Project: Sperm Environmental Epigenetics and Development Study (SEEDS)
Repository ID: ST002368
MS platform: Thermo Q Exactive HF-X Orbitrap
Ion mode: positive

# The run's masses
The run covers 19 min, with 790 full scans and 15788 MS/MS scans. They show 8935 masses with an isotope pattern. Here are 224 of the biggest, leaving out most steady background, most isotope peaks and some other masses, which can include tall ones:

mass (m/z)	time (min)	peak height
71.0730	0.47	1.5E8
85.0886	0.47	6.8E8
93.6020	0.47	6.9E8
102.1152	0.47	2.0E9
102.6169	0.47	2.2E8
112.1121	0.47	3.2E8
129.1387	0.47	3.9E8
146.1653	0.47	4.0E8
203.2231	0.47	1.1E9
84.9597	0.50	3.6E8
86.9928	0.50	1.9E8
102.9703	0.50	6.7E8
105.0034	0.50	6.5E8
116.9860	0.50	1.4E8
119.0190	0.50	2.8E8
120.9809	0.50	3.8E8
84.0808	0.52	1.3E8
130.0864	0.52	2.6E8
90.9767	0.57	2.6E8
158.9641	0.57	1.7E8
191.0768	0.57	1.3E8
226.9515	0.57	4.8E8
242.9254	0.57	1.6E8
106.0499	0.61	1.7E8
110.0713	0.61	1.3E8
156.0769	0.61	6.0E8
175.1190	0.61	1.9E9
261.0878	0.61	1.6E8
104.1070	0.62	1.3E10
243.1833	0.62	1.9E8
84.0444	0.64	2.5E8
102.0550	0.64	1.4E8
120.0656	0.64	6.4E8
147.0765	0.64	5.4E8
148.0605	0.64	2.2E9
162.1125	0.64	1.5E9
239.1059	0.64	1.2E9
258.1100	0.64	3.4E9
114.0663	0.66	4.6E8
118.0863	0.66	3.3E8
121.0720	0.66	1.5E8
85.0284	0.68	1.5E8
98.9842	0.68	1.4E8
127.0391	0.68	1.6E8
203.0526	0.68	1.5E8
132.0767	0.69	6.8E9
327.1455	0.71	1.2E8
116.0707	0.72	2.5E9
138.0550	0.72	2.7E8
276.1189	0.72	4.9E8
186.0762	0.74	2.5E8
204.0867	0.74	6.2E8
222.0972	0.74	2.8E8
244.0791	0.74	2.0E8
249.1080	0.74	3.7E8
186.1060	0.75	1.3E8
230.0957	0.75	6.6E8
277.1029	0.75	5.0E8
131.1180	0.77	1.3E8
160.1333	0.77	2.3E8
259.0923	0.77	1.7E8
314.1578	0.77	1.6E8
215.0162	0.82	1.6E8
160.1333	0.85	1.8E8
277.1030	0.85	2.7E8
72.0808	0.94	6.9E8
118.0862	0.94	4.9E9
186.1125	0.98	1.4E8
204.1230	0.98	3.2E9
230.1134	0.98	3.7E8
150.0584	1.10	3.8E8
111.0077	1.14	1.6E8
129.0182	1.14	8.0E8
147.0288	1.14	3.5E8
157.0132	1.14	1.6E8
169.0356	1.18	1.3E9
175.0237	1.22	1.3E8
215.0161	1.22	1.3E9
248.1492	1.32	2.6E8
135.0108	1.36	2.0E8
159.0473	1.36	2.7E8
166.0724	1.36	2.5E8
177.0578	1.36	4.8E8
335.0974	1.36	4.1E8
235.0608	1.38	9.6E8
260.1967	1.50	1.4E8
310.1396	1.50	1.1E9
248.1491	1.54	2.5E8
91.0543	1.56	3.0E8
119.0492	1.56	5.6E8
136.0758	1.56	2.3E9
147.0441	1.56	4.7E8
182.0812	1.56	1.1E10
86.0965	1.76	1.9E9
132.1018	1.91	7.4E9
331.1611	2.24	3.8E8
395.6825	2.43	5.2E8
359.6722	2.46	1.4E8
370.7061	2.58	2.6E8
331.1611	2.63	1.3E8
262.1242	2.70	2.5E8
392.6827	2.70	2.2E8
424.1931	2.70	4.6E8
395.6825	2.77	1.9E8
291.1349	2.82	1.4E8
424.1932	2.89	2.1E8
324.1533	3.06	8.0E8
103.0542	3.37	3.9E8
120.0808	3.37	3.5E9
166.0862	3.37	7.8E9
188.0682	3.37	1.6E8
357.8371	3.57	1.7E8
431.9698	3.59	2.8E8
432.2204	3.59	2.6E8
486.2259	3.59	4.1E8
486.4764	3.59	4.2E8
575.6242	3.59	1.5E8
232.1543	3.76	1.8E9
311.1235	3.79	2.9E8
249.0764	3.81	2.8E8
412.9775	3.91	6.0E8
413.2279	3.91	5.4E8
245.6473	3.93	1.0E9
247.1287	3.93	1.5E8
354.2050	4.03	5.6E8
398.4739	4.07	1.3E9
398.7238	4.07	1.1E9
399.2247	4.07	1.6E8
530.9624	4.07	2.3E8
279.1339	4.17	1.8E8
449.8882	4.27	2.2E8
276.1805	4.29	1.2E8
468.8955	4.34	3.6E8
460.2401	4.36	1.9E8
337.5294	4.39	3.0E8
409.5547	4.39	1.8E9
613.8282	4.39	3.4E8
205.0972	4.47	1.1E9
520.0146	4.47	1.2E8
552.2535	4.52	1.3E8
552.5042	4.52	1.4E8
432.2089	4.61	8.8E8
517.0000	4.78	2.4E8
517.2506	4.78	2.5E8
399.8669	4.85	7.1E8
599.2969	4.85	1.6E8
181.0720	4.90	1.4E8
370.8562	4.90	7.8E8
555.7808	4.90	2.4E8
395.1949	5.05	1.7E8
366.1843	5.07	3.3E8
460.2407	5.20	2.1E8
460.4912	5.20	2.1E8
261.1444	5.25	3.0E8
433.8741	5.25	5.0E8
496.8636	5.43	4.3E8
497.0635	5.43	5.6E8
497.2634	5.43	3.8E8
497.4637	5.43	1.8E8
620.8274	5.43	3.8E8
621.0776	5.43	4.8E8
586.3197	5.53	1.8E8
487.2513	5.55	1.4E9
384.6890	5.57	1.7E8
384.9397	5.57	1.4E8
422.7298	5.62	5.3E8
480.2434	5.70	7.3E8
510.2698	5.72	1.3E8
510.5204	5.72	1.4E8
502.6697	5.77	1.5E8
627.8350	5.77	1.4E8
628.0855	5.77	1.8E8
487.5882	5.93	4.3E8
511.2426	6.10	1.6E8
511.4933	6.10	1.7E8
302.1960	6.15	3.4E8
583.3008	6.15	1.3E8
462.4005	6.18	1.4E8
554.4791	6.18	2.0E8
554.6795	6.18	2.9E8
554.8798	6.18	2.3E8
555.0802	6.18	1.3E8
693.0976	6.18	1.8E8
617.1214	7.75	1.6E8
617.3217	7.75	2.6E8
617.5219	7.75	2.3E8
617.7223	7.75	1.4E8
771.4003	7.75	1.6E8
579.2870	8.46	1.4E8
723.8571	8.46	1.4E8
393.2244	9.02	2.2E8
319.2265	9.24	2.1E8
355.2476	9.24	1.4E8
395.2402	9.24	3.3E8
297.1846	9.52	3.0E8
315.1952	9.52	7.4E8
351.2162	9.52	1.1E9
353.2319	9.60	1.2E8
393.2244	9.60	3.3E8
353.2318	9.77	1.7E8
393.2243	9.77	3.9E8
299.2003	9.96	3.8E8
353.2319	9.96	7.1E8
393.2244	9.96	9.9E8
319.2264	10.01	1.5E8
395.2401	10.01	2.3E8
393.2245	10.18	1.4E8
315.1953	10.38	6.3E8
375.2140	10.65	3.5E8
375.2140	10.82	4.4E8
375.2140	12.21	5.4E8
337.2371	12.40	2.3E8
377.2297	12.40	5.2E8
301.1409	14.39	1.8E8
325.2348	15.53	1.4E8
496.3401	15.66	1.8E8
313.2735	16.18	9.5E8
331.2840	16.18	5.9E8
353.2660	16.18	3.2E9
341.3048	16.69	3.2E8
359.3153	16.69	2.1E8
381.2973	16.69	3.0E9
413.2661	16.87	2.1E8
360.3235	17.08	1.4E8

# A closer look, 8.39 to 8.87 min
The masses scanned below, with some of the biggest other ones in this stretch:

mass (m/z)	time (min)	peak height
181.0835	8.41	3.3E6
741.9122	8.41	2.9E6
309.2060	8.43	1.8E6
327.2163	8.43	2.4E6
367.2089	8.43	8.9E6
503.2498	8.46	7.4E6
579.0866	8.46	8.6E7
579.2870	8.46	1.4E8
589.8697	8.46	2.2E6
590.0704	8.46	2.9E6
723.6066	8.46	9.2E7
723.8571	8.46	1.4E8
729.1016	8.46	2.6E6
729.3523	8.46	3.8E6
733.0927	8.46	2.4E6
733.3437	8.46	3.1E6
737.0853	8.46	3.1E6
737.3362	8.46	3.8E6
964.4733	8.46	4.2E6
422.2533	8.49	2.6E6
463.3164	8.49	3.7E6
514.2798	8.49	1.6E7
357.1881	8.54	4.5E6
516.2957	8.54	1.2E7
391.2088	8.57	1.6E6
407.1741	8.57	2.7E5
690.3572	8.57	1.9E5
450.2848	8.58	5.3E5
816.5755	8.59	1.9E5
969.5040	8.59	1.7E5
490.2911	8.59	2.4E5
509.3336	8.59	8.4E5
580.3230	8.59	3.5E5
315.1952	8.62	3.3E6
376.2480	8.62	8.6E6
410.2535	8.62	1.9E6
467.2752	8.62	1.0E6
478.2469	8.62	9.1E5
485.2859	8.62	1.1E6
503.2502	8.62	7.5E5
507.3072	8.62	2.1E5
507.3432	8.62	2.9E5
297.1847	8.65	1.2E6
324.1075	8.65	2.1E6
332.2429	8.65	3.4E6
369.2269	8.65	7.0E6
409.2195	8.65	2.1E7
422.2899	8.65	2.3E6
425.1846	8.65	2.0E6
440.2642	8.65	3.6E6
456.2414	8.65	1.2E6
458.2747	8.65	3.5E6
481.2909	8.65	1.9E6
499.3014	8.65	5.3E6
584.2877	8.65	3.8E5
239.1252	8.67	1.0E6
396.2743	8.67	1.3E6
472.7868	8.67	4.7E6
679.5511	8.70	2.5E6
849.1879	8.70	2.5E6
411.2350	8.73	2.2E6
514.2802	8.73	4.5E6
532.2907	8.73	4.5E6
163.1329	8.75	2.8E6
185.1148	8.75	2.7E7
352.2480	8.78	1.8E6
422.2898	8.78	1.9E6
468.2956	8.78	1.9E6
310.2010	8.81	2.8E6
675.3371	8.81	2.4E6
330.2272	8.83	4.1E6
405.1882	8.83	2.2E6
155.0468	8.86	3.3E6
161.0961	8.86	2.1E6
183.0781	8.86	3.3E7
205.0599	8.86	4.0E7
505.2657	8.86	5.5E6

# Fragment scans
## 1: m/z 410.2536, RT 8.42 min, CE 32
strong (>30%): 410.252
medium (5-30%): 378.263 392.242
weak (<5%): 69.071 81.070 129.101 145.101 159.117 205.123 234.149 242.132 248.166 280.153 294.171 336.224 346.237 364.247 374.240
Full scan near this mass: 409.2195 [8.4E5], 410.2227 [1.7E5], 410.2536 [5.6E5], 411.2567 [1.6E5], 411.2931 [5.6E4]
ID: Composition C22H36NO6+; not identified further.

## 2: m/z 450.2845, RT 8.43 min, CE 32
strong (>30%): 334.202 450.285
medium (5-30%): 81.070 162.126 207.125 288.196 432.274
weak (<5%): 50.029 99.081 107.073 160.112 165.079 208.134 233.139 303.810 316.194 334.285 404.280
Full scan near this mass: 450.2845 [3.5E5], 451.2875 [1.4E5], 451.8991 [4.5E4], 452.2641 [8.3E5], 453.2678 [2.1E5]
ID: Ion formula probably C25H40NO6+. (p = 0.83).
Fragment ions:
m/z 81.070 C6H9+
m/z 99.081 C6H11O+
m/z 160.112 C11H14N+
m/z 207.125 C12H17NO2+•
m/z 208.134 C12H18NO2+
m/z 233.139 C11H21O5+
m/z 288.196 C18H26NO2+
m/z 334.202 C19H28NO4+
m/z 404.280 C24H38NO4+
m/z 432.274 C25H38NO5+
m/z 450.285 C25H40NO6+ (precursor)

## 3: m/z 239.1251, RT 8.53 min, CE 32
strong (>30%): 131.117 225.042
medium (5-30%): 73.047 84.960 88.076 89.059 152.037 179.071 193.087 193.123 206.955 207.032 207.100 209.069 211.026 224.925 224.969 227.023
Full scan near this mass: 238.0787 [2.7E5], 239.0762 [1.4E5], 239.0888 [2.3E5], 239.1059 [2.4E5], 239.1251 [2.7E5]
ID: Likely siloxane background ion. (p = 0.95) The spectrum may be mixed.

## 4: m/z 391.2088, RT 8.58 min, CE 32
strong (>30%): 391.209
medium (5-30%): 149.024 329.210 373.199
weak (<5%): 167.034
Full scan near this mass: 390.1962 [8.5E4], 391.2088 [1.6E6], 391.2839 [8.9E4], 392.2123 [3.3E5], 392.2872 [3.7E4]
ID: C20H32NaO6+; most likely C20H32O6 as [M+Na]+. No structure assigned. (p = 0.96).
Fragment ions:
m/z 149.024 C8H5O3+
m/z 167.034 C8H7O4+
m/z 329.210 C19H30NaO3+
m/z 373.199 C20H30NaO5+
m/z 391.209 C20H32NaO6+ (precursor)

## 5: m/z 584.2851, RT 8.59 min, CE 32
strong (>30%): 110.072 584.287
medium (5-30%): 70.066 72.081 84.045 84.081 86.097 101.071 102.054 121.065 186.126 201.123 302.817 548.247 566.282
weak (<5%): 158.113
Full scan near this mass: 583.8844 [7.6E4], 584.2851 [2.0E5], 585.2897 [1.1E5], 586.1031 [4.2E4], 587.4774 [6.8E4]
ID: By mass alone: 121.065 C8H9O+, 110.072 C5H8N3+, 101.071 C4H9N2O+, 86.097 C5H12N+, 84.081 C5H10N+, 84.045 C4H6NO+, 72.081 C4H10N+.

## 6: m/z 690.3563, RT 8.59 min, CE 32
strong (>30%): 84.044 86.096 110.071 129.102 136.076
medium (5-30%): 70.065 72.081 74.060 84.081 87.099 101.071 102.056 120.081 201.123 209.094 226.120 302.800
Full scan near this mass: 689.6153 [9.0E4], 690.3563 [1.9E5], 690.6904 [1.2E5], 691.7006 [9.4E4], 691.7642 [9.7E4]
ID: By mass alone: 136.076 C8H10NO+, 120.081 C8H10N+, 110.071 C5H8N3+, 101.071 C4H9N2O+, 86.096 C5H12N+, 84.081 C5H10N+, 84.044 C4H6NO+, 74.060 C3H8NO+, 72.081 C4H10N+, 70.065 C4H8N+. The spectrum may be mixed.

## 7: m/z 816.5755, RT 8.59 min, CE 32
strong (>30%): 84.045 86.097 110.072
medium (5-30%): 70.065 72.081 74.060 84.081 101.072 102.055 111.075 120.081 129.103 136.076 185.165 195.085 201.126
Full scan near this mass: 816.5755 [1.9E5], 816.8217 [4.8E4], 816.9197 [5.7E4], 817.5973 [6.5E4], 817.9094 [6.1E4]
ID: By mass alone: 136.076 C8H10NO+, 120.081 C8H10N+, 110.072 C5H8N3+, 102.055 C4H8NO2+, 86.097 C5H12N+, 84.081 C5H10N+, 84.045 C4H6NO+, 74.060 C3H8NO+, 72.081 C4H10N+, 70.065 C4H8N+.

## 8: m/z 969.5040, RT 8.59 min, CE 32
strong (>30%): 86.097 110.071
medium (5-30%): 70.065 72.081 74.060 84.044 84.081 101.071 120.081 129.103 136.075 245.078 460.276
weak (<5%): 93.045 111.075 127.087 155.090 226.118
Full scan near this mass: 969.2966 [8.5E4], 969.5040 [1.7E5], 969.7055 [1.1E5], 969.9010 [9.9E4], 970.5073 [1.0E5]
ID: By mass alone: 136.075 C8H10NO+, 129.103 C6H13N2O+, 120.081 C8H10N+, 110.071 C5H8N3+, 101.071 C4H9N2O+, 86.097 C5H12N+, 84.081 C5H10N+, 84.044 C4H6NO+, 74.060 C3H8NO+, 72.081 C4H10N+, 70.065 C4H8N+. The spectrum may be mixed.

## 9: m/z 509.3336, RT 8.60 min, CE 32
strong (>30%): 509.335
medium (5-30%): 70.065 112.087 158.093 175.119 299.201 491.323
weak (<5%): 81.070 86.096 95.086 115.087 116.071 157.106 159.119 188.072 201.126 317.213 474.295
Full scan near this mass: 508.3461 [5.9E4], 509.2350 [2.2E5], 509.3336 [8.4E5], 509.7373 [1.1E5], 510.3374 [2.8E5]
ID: C26H45N4O6+; most likely C26H44N4O6 as [M+H]+. No structure assigned. (p = 0.82).
Fragment ions:
m/z 70.065 C4H8N+
m/z 81.070 C6H9+
m/z 86.096 C5H12N+
m/z 95.086 C7H11+
m/z 112.087 C5H10N3+
m/z 115.087 C5H11N2O+
m/z 116.071 C5H10NO2+
m/z 158.093 C6H12N3O2+
m/z 175.119 C6H15N4O2+
m/z 188.072 C11H10NO2+
m/z 201.126 C12H15N3+•
m/z 299.201 C20H27O2+
m/z 317.213 C20H29O3+
m/z 474.295 C26H40N3O5+
m/z 491.323 C26H43N4O5+
m/z 509.335 C26H45N4O6+ (precursor)

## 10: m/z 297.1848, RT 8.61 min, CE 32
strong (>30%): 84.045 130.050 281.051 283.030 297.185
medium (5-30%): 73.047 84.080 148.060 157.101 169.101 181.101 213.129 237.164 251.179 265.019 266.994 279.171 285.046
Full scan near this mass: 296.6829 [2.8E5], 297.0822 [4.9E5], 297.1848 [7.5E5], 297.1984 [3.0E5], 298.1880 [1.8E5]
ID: By mass alone: 169.101 C13H13+, 157.101 C12H13+, 84.080 C5H10N+, 84.045 C4H6NO+. The spectrum may be mixed.

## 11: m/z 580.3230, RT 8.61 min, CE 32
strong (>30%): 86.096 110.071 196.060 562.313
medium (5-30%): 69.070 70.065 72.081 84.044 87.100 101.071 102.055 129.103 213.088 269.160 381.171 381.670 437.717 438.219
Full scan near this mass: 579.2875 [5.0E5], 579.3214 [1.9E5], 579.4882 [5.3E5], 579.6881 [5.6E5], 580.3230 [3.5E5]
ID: Losses from the precursor: H2O to 562.313. By mass alone: 110.071 C5H8N3+, 102.055 C4H8NO2+, 101.071 C4H9N2O+, 86.096 C5H12N+, 84.044 C4H6NO+, 72.081 C4H10N+, 70.065 C4H8N+, 69.070 C5H9+. The spectrum may be mixed.

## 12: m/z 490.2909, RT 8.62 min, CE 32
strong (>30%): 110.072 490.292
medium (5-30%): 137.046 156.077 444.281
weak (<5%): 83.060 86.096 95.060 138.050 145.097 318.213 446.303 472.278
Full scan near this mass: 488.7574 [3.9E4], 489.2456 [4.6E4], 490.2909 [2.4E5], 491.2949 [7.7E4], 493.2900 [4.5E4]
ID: C26H40N3O6+; most likely C26H39N3O6 as [M+H]+. No structure assigned. (p = 0.70).
Fragment ions:
m/z 83.060 C4H7N2+
m/z 86.096 C5H12N+
m/z 95.060 C5H7N2+
m/z 110.072 C5H8N3+
m/z 145.097 C6H13N2O2+
m/z 156.077 C6H10N3O2+
m/z 446.303 C25H40N3O4+
m/z 490.292 C26H40N3O6+ (precursor)
Chance of each structure for C26H39N3O6 [M+H]+:
O=C(CCCCCCC1C(=O)C=CC1C=CC(O)CCCCCO)NC(Cc1cnc[nH]1)C(=O)O (in silico) 13%
CCCCCC(O)C=CC1C(=O)CC(=O)C1CCCCCCC(=O)NC(Cc1cnc[nH]1)C(=O)O (in silico) 5%
CCCCCC(O)C=CC1C2CC(OO2)C1CC=CCCCC(=O)NC(Cc1cnc[nH]1)C(=O)O (in silico) 3%
not listed 79%

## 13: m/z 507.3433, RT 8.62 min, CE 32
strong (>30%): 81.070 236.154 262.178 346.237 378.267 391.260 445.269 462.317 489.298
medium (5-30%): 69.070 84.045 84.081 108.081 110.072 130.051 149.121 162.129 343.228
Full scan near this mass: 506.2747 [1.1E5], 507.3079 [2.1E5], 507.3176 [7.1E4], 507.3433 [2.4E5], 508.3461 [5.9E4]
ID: By mass alone: 110.072 C5H8N3+, 108.081 C7H10N+, 84.081 C5H10N+, 84.045 C4H6NO+, 81.070 C6H9+, 69.070 C5H9+. The spectrum may be mixed.

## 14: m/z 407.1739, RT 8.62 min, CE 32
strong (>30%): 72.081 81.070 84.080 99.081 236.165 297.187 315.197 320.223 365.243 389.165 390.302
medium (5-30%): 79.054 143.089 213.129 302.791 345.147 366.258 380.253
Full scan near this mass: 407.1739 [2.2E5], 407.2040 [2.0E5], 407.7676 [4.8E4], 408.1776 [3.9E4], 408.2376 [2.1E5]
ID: By mass alone: 99.081 C6H11O+, 84.080 C5H10N+, 81.070 C6H9+, 79.054 C6H7+, 72.081 C4H10N+. The spectrum may be mixed.

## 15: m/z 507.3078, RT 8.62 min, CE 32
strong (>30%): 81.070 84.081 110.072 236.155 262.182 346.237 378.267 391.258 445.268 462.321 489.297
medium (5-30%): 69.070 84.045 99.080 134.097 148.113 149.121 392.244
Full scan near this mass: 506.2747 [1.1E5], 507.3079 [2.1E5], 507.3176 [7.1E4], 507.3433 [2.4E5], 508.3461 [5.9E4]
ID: Losses from the precursor: H2O to 489.297, C5H7NO3 to 378.267. By mass alone: 134.097 C9H12N+, 99.080 C6H11O+, 84.081 C5H10N+, 84.045 C4H6NO+, 81.070 C6H9+, 69.070 C5H9+. The spectrum may be mixed.

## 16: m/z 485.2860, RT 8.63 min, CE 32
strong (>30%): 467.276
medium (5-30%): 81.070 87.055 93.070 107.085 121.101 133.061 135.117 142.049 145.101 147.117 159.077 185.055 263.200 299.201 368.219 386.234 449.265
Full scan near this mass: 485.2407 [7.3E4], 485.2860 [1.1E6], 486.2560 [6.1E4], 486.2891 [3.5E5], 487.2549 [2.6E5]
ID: C24H41N2O8+; most likely C24H40N2O8 as [M+H]+. No structure assigned. (p = 0.75).
Fragment ions:
m/z 81.070 C6H9+
m/z 87.055 C3H7N2O+
m/z 93.070 C7H9+
m/z 107.085 C8H11+
m/z 121.101 C9H13+
m/z 133.061 C4H9N2O3+
m/z 135.117 C10H15+
m/z 142.049 C6H8NO3+
m/z 145.101 C11H13+
m/z 147.117 C11H15+
m/z 159.077 C6H11N2O3+
m/z 185.055 C7H9N2O4+
m/z 263.200 C17H27O2+
m/z 386.234 C23H32NO4+
m/z 449.265 C24H37N2O6+
m/z 467.276 C24H39N2O7+

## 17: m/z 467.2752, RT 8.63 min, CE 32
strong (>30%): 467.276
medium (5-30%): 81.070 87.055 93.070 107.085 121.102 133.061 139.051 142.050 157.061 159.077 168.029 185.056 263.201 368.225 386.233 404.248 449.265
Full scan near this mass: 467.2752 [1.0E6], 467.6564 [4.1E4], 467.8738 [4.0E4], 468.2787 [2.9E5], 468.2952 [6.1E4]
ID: Comes out with scan 16, and the two masses fit one molecule, C24H40N2O8, as [M+H]+ there and [M+H-H2O]+ here. The ion is then C24H39N2O7+.
Fragment ions:
m/z 81.070 C6H9+
m/z 87.055 C3H7N2O+
m/z 93.070 C7H9+
m/z 107.085 C8H11+
m/z 121.102 C9H13+
m/z 133.061 C4H9N2O3+
m/z 139.051 C6H7N2O2+
m/z 142.050 C6H8NO3+
m/z 157.061 C6H9N2O3+
m/z 159.077 C6H11N2O3+
m/z 168.029 C7H6NO4+
m/z 185.056 C7H9N2O4+
m/z 263.201 C17H27O2+
m/z 386.233 C23H32NO4+
m/z 449.265 C24H37N2O6+
m/z 467.276 C24H39N2O7+ (precursor)

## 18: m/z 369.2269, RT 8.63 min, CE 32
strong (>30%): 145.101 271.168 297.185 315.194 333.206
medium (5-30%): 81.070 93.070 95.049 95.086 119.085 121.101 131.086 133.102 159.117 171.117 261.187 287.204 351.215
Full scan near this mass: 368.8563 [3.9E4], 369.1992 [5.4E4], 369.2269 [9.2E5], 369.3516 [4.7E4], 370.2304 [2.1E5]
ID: C20H33O6+; most likely C20H32O6 as [M+H]+. No structure assigned. (p = 0.74).
Fragment ions:
m/z 81.070 C6H9+
m/z 93.070 C7H9+
m/z 95.049 C6H7O+
m/z 95.086 C7H11+
m/z 119.085 C9H11+
m/z 121.101 C9H13+
m/z 131.086 C10H11+
m/z 133.102 C10H13+
m/z 145.101 C11H13+
m/z 159.117 C12H15+
m/z 171.117 C13H15+
m/z 297.185 C20H25O2+
m/z 333.206 C20H29O4+

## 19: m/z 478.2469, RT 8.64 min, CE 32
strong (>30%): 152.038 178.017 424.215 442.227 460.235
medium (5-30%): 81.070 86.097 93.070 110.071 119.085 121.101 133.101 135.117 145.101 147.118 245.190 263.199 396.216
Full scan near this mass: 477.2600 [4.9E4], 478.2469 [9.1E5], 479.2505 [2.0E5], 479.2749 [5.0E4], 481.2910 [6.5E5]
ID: Losses from the precursor: 2 H2O to 442.227, 3 H2O to 424.215. By mass alone: 145.101 C11H13+, 135.117 C10H15+, 133.101 C10H13+, 121.101 C9H13+, 119.085 C9H11+, 110.071 C5H8N3+, 93.070 C7H9+, 86.097 C5H12N+, 81.070 C6H9+.

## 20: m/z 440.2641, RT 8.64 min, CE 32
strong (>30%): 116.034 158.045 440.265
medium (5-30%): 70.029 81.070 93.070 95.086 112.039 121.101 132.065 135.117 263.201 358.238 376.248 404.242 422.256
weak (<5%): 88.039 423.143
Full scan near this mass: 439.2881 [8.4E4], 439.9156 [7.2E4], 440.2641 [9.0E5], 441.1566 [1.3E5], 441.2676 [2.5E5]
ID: Ion formula probably C23H38NO7+. (p = 0.86).
Fragment ions:
m/z 70.029 C3H4NO+
m/z 81.070 C6H9+
m/z 88.039 C3H6NO2+
m/z 93.070 C7H9+
m/z 95.086 C7H11+
m/z 112.039 C5H6NO2+
m/z 116.034 C4H6NO3+
m/z 121.101 C9H13+
m/z 132.065 C5H10NO3+
m/z 135.117 C10H15+
m/z 158.045 C6H8NO4+
m/z 263.201 C17H27O2+
m/z 358.238 C22H32NO3+
m/z 376.248 C22H34NO4+
m/z 404.242 C23H34NO5+
m/z 440.265 C23H38NO7+ (precursor)

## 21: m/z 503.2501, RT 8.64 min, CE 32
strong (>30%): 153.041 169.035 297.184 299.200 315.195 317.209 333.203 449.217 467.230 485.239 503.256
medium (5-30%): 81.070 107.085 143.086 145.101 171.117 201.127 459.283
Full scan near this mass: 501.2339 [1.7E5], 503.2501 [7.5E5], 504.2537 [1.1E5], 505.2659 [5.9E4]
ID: Losses from the precursor: H2O to 485.239, 2 H2O to 467.230, 3 H2O to 449.217. Formula candidates: C25H35N4O7+, score 0.54. If right, neutral C25H34N4O7, [M+H]+. Assuming C25H35N4O7+: assigned ions: 485.239 C25H33N4O6+, 467.230 C25H31N4O5+, 449.217 C25H29N4O4+, 333.203 C15H29N2O6+, 315.195 C20H27O3+, 299.200 C20H27O2+, 201.127 C14H17O+, 171.117 C13H15+, 153.041 C5H5N4O2+, 145.101 C11H13+, 143.086 C11H11+, 107.085 C8H11+, 81.070 C6H9+.

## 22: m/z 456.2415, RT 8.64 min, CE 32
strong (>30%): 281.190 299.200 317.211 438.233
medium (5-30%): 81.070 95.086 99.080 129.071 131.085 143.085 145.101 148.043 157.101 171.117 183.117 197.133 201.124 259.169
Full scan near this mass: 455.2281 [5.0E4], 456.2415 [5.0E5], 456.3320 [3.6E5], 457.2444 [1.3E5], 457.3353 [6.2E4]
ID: Composition C23H38NO6S+; not identified further. (p = 0.99).
Fragment ions:
m/z 81.070 C6H9+
m/z 95.086 C7H11+
m/z 99.080 C6H11O+
m/z 129.071 C10H9+
m/z 131.085 C10H11+
m/z 143.085 C11H11+
m/z 145.101 C11H13+
m/z 148.043 C5H10NO2S+
m/z 157.101 C12H13+
m/z 171.117 C13H15+
m/z 183.117 C14H15+
m/z 197.133 C15H17+
m/z 259.169 C17H23O2+
m/z 281.190 C20H25O+
m/z 299.200 C20H27O2+
m/z 317.211 C20H29O3+

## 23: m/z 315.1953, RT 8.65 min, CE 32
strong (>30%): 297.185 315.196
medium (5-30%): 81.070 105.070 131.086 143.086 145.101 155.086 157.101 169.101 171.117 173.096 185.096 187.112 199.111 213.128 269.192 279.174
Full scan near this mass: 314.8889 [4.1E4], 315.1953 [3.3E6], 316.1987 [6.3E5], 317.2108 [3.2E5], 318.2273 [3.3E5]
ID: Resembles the [M+H-H2O]+ spectrum of prostaglandin J2 (CCCCCC(O)C=CC1=C(C=CCCCCC(=O)O)CCC1=O, m/z 317.2111); the precursor differs by -H2. That gives C20H27O3+. The formula is firmer than the structure.
Fragment ions:
m/z 81.070 C6H9+
m/z 105.070 C8H9+
m/z 131.086 C10H11+
m/z 143.086 C11H11+
m/z 145.101 C11H13+
m/z 155.086 C12H11+
m/z 157.101 C12H13+
m/z 169.101 C13H13+
m/z 171.117 C13H15+
m/z 173.096 C12H13O+
m/z 185.096 C13H13O+
m/z 187.112 C13H15O+
m/z 199.111 C14H15O+
m/z 213.128 C15H17O+
m/z 279.174 C20H23O+
m/z 297.185 C20H25O2+
m/z 315.196 C20H27O3+ (precursor)

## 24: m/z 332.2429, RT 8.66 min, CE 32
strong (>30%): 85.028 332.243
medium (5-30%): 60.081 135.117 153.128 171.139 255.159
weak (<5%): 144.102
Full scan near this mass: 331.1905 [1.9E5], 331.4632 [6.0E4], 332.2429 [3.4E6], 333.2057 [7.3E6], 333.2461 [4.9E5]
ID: acylcarnitine; CAR 10:0;O; C17H33NO5; [M+H]+.
Fragment ions:
m/z 60.081 C3H10N+
m/z 85.028 C4H5O2+
m/z 135.117 C10H15+
m/z 144.102 C7H14NO2+
m/z 153.128 C10H17O+
m/z 171.139 C10H19O2+
m/z 255.159 C14H23O4+
m/z 332.243 C17H34NO5+ (precursor)

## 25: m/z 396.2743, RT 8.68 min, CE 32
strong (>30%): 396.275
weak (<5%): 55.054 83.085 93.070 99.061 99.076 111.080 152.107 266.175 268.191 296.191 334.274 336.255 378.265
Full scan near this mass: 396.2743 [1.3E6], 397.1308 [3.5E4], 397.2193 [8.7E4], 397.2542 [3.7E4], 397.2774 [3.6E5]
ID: Composition C22H38NO5+; not identified further. (p = 0.98).
Fragment ions:
m/z 55.054 C4H7+
m/z 83.085 C6H11+
m/z 93.070 C7H9+
m/z 111.080 C7H11O+
m/z 152.107 C9H14NO+
m/z 266.175 C15H24NO3+
m/z 268.191 C15H26NO3+
m/z 334.274 C21H36NO2+
m/z 336.255 C20H34NO3+
m/z 378.265 C22H36NO4+
m/z 396.275 C22H38NO5+ (precursor)

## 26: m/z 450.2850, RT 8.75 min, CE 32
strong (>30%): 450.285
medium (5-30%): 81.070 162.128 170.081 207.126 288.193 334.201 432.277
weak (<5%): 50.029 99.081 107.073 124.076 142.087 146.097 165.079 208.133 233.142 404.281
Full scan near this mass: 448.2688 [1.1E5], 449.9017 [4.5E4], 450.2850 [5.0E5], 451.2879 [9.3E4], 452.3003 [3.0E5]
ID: Ion formula probably C25H40NO6+. (p = 0.83).
Fragment ions:
m/z 81.070 C6H9+
m/z 99.081 C6H11O+
m/z 107.073 C7H9N+•
m/z 124.076 C7H10NO+
m/z 142.087 C7H12NO2+
m/z 146.097 C10H12N+
m/z 162.128 C11H16N+
m/z 170.081 C8H12NO3+
m/z 207.126 C12H17NO2+•
m/z 208.133 C12H18NO2+
m/z 334.201 C19H28NO4+
m/z 404.281 C24H38NO4+
m/z 450.285 C25H40NO6+ (precursor)

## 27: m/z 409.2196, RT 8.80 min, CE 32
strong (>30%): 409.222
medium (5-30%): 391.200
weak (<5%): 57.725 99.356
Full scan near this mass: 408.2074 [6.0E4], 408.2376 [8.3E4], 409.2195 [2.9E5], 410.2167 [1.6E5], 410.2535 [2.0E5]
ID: Ion formula probably C20H34NaO7+. This scan alone may not settle the call.

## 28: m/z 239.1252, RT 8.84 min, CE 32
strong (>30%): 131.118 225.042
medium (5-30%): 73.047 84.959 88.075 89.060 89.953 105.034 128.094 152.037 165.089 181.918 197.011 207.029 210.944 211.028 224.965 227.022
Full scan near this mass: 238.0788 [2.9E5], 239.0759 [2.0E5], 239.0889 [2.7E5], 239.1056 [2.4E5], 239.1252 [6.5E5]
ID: Likely siloxane background ion. (p = 0.95) The spectrum may be mixed.

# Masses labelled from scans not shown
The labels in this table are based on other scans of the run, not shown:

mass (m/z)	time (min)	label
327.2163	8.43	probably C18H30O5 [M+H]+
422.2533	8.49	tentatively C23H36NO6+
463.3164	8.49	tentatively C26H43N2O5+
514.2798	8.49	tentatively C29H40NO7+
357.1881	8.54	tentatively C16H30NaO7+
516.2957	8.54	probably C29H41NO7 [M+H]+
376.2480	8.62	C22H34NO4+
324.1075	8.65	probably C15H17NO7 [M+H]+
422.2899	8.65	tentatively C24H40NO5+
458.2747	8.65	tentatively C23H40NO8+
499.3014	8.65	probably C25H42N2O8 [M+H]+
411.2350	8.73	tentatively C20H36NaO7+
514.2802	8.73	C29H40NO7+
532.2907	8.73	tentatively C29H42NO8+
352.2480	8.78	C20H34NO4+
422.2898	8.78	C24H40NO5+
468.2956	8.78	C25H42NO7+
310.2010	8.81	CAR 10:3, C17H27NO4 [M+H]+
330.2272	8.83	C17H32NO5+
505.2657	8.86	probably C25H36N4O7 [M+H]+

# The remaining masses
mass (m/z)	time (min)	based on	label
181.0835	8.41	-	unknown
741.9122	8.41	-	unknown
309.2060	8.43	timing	probably [M+H-H2O]+ of the molecule that gives 327.2163 (C18H30O5)
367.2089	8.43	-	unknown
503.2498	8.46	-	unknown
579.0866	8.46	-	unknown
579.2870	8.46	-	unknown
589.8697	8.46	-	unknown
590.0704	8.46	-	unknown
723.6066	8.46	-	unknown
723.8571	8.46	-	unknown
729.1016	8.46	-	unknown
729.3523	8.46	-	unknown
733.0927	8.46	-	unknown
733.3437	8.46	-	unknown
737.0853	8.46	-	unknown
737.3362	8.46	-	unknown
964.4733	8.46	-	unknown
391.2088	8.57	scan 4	probably C20H32O6 [M+Na]+
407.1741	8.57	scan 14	unknown
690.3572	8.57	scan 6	unknown
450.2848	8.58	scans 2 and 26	tentatively C25H40NO6+
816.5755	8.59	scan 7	unknown
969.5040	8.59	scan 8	unknown
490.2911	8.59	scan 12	probably C26H39N3O6 [M+H]+
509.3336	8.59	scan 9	probably C26H44N4O6 [M+H]+
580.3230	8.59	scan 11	unknown
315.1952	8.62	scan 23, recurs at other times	C20H27O3+ (perhaps background, or a peak's tail)
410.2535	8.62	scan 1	probably C22H36NO6+
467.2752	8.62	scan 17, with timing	probably [M+H-H2O]+ of the molecule that gives 485.2859 (C24H40N2O8)
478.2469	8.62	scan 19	unknown
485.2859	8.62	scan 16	probably C24H40N2O8 [M+H]+
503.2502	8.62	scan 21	unknown
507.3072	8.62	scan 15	unknown
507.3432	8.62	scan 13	unknown
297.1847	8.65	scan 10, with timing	probably an in-source fragment of the molecule that gives 369.2269 (C20H32O6)
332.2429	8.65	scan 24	CAR 10:0;O, C17H33NO5 [M+H]+
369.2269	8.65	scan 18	probably C20H32O6 [M+H]+
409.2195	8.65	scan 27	tentatively C20H34NaO7+
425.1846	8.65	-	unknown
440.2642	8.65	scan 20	tentatively C23H38NO7+
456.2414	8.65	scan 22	C23H38NO6S+
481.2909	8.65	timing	probably [M+H-H2O]+ of the molecule that gives 499.3014 (C25H42N2O8)
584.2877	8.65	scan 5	unknown
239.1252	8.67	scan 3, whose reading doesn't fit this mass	unknown
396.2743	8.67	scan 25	C22H38NO5+
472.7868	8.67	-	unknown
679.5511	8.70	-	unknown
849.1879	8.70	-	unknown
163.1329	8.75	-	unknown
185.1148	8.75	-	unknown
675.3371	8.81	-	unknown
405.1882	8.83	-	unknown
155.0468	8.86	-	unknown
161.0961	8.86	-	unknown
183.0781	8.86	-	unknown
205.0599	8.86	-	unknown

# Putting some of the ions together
- At 8.43 min, 2 masses probably come from one molecule, C18H30O5: 327.2163 [M+H]+ and 309.2060 [M+H-H2O]+.
- At 8.62 min, 2 masses probably come from one molecule, C24H40N2O8: 485.2859 [M+H]+ and 467.2752 [M+H-H2O]+.
- At 8.65 min, 2 masses probably come from one molecule, C20H32O6: 369.2269 [M+H]+ and 297.1847 fragment.
- At 8.65 min, 2 masses probably come from one molecule, C25H42N2O8: 499.3014 [M+H]+ and 481.2909 [M+H-H2O]+.